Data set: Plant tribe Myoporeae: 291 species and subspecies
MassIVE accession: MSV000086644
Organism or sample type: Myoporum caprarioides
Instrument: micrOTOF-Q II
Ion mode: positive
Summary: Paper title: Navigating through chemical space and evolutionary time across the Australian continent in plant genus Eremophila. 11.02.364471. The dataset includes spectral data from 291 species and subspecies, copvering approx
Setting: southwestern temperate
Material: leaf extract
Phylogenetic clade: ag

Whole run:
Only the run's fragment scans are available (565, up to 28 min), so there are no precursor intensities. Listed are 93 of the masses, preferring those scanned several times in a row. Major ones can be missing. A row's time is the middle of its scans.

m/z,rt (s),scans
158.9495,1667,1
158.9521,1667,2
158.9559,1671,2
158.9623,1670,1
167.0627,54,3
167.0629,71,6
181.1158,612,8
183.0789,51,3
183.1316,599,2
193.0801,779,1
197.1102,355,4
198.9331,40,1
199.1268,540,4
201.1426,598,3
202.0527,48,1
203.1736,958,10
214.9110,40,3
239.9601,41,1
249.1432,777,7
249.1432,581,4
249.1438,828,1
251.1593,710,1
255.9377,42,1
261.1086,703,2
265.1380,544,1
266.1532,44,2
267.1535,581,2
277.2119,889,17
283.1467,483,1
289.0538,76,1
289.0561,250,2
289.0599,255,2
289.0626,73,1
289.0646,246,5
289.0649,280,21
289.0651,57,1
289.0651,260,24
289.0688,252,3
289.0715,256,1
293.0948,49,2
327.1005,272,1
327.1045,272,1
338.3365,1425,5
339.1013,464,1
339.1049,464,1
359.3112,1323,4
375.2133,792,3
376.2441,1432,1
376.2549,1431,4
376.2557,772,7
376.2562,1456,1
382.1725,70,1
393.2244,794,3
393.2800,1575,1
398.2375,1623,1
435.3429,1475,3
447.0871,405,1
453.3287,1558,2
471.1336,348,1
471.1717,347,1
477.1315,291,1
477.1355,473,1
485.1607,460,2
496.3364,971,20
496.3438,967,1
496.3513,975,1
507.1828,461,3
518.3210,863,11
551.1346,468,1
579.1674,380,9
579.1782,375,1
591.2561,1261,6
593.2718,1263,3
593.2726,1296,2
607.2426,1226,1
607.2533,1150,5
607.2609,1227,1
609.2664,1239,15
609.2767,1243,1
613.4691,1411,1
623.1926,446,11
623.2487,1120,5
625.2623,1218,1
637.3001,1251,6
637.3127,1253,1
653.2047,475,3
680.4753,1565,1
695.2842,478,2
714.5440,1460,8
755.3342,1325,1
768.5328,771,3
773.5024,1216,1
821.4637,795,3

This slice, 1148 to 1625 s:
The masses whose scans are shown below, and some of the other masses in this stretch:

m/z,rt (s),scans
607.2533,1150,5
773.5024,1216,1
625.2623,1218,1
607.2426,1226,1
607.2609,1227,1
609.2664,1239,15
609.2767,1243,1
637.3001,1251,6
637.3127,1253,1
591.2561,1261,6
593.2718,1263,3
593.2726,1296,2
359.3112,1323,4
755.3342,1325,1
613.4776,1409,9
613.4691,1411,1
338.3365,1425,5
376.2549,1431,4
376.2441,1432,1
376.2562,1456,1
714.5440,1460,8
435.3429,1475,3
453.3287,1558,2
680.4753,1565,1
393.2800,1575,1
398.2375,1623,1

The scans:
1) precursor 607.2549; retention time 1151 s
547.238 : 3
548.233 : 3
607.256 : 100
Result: Tentative composition C32H40NaO10+. A better scan would help confirm this. Confidence 0.76.
Peak assignments: 607.256: C32H40NaO10+ precursor; 547.238: C32H35O8+

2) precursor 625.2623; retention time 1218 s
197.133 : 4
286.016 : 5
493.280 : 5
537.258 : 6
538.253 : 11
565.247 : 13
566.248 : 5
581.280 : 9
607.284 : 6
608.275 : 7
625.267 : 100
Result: Tentative composition C32H42NaO11+.

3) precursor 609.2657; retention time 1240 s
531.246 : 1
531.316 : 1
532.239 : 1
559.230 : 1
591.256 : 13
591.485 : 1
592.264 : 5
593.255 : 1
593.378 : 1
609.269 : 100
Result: Tentative composition C32H42NaO10+. A better scan would help confirm this. Confidence 0.74.
Peak assignments: 609.269: C32H42NaO10+ precursor; 591.256: C32H40NaO9+ (H2O lost)

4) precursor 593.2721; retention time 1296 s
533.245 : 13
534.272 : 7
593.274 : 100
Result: Tentative composition C32H42NaO9+. A better scan would help confirm this. Confidence 0.77.
Peak assignments: 593.274: C32H42NaO9+ precursor; 533.245: C30H38NaO7+ (C2H4O2 lost)

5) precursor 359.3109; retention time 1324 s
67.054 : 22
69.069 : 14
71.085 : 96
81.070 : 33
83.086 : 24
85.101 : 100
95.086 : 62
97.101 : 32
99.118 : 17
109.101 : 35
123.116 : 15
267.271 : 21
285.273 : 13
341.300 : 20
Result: Probably MG 18:0, C21H42O4, as [M+H]+. Confidence 0.72.
Peak assignments: 267.271: C18H35O+ (C3H8O3 lost); 123.116: C9H15+; 109.101: C8H13+; 99.118: C7H15+; 97.101: C7H13+; 95.086: C7H11+; 85.101: C6H13+; 83.086: C6H11+; 81.070: C6H9+; 71.085: C5H11+; 69.069: C5H9+; 67.054: C5H7+

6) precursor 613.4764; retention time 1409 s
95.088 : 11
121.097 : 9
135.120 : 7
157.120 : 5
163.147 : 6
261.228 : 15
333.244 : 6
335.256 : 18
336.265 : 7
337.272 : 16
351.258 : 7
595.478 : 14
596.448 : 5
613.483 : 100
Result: Tentative composition C39H65O5+.

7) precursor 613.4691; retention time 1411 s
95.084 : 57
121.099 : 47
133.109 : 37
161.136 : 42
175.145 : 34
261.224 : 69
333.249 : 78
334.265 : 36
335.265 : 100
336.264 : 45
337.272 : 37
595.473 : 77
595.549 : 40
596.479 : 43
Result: Tentative composition C35H65O8+. A better scan would help confirm this.

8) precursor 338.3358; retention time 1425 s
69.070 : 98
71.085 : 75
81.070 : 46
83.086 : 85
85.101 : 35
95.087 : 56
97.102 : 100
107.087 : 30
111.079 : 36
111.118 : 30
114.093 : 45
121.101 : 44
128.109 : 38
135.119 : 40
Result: Tentative composition C22H44NO+. Confidence 0.80.
Peak assignments: 135.119: C10H15+; 121.101: C9H13+; 114.093: C6H12NO+; 111.118: C8H15+; 111.079: C7H11O+; 107.087: C8H11+; 97.102: C7H13+; 95.087: C7H11+; 85.101: C6H13+; 83.086: C6H11+; 81.070: C6H9+; 71.085: C5H11+; 69.070: C5H9+

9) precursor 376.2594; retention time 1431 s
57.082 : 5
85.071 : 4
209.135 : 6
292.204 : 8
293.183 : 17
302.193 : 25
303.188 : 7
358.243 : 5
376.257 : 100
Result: Tentative composition C21H34N3O3+. A better scan would help confirm this.

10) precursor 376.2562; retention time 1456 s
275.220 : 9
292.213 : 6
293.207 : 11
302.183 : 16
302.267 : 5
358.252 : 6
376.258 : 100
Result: Likely formula C21H33N3O3 ([M+H]+, ion C21H34N3O3+). A better scan would help confirm this. Confidence 0.83.
Peak assignments: 376.258: C21H34N3O3+ precursor; 358.252: C21H32N3O2+ (H2O lost); 302.183: C17H24N3O2+ (C4H10O lost); 293.207: C18H29O3+ (C3H5N3 lost)
Ranked candidates for C21H33N3O3 [M+H]+: 0.45 CC(C)(C)C(=O)Nc1cc(NC(=O)C(C)(C)C)cc(NC(=O)C(C)(C)C)c1; 0.08 N-[3,5-bis(2-methylbutanoylamino)phenyl]-2-methylbutanamide, CCC(C)C(=O)Nc1cc(NC(=O)C(C)CC)cc(NC(=O)C(C)CC)c1; 0.03 CC(C)(C)C(=O)Nc1ccc(NC(=O)C(C)(C)C)c(NC(=O)C(C)(C)C)c1; 0.44 none of these

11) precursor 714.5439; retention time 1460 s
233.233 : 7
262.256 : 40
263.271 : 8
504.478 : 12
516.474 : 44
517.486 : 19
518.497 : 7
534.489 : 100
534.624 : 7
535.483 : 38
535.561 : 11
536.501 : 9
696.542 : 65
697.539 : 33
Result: Likely formula C40H75NO9 ([M+H]+, ion C40H76NO9+). Confidence 0.77. Class: Sphingolipids. A better scan would help confirm this.
Peak assignments: 696.542: C40H74NO8+ (H2O lost); 536.501: C34H66NO3+; 535.483: C38H63O+; 534.489: C34H64NO3+; 518.497: C34H64NO2+; 517.486: C31H65O5+; 516.474: C34H62NO2+; 504.478: C33H62NO2+; 263.271: C19H35+

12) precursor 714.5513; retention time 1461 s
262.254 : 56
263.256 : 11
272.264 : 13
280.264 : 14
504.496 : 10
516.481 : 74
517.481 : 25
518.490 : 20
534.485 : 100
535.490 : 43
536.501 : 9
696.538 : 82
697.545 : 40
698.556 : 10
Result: Likely formula C40H75NO9 ([M+H]+, ion C40H76NO9+). Confidence 0.81. Class: Sphingolipids.
Peak assignments: 696.538: C40H74NO8+ (H2O lost); 536.501: C34H66NO3+; 534.485: C34H64NO3+; 518.490: C34H64NO2+; 516.481: C34H62NO2+; 280.264: C18H34NO+; 262.254: C18H32N+

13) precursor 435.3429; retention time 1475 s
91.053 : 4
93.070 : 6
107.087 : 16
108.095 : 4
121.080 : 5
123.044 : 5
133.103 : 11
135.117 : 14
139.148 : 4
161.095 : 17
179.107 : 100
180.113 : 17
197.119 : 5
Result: Likely formula C27H46O4 ([M+H]+, ion C27H47O4+). A better scan would help confirm this. Confidence 0.91.
Peak assignments: 197.119: C11H17O3+; 179.107: C11H15O2+; 161.095: C11H13O+; 139.148: C10H19+; 135.117: C10H15+; 133.103: C10H13+; 123.044: C7H7O2+; 107.087: C8H11+; 93.070: C7H9+; 91.053: C7H7+
Ranked candidates for C27H46O4 [M+H]+: 0.47 3-O-palmitoylloliolide, CCCCCCCCCCCCCCCC(=O)OC1CC(C)(C)C2=CC(=O)OC2(C)C1; 0.53 none of these

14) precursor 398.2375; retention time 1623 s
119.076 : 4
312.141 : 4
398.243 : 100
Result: Tentative composition C21H33N3NaO3+. Another ion of the same compound would help confirm this.

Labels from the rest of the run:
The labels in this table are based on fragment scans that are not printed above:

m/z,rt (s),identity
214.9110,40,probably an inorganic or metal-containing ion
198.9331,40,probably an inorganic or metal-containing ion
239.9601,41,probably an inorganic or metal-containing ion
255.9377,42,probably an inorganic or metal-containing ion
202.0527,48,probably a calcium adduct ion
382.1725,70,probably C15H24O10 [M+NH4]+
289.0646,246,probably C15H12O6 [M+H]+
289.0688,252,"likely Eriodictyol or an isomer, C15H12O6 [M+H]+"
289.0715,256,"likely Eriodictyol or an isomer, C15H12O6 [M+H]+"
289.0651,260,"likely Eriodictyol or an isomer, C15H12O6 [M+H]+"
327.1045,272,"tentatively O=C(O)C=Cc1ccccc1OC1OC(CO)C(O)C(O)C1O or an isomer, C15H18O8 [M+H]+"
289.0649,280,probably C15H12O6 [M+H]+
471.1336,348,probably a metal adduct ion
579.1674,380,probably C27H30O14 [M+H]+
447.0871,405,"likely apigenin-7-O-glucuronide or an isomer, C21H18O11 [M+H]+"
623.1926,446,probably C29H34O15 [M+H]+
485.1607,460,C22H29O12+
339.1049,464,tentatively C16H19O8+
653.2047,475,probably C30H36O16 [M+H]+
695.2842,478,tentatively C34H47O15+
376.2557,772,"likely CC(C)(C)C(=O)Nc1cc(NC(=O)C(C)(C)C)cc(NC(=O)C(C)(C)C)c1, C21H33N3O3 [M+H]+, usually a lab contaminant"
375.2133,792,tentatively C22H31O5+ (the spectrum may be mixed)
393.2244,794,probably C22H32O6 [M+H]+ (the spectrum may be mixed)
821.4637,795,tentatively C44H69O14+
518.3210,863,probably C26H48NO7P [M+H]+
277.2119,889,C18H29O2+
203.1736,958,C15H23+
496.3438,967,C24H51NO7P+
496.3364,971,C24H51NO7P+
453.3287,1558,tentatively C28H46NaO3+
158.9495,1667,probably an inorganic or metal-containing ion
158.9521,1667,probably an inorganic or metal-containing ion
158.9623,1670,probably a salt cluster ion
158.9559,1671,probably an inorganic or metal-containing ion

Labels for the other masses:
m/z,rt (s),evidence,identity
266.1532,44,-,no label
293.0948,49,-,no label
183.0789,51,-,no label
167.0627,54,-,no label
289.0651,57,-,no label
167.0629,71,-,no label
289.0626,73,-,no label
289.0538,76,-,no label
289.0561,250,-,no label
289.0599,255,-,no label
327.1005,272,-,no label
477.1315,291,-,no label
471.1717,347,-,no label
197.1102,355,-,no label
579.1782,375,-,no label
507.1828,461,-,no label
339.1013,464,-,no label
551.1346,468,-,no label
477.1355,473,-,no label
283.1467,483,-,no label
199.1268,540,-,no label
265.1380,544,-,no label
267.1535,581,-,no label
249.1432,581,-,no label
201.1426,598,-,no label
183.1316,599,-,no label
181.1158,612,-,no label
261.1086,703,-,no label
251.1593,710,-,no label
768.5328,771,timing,"probably [2M+NH4]+ of the molecule that gives 376.2557 (C21H33N3O3), usually a lab contaminant"
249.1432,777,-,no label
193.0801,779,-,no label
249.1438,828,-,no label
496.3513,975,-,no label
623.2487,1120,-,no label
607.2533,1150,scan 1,tentatively C32H40NaO10+
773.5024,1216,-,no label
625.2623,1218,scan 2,tentatively C32H42NaO11+
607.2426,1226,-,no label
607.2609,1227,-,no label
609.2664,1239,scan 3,tentatively C32H42NaO10+
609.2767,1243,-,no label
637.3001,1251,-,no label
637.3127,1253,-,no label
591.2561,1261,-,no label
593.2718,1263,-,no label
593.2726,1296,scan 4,tentatively C32H42NaO9+
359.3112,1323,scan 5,"likely MG 18:0, C21H42O4 [M+H]+"
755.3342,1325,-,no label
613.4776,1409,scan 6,tentatively C39H65O5+
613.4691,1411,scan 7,tentatively C35H65O8+
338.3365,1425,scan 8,tentatively C22H44NO+
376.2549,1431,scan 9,tentatively C21H34N3O3+
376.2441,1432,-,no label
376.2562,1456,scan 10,probably C21H33N3O3 [M+H]+
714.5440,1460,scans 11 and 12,probably C40H75NO9 [M+H]+
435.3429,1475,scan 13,probably C27H46O4 [M+H]+
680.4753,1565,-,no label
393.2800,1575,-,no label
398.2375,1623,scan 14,tentatively C21H33N3NaO3+

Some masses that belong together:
- At 772 s, 2 masses probably come from one molecule, likely CC(C)(C)C(=O)Nc1cc(NC(=O)C(C)(C)C)cc(NC(=O)C(C)(C)C)c1 (C21H33N3O3), usually a lab contaminant: 376.2557 [M+H]+ and 768.5328 [2M+NH4]+.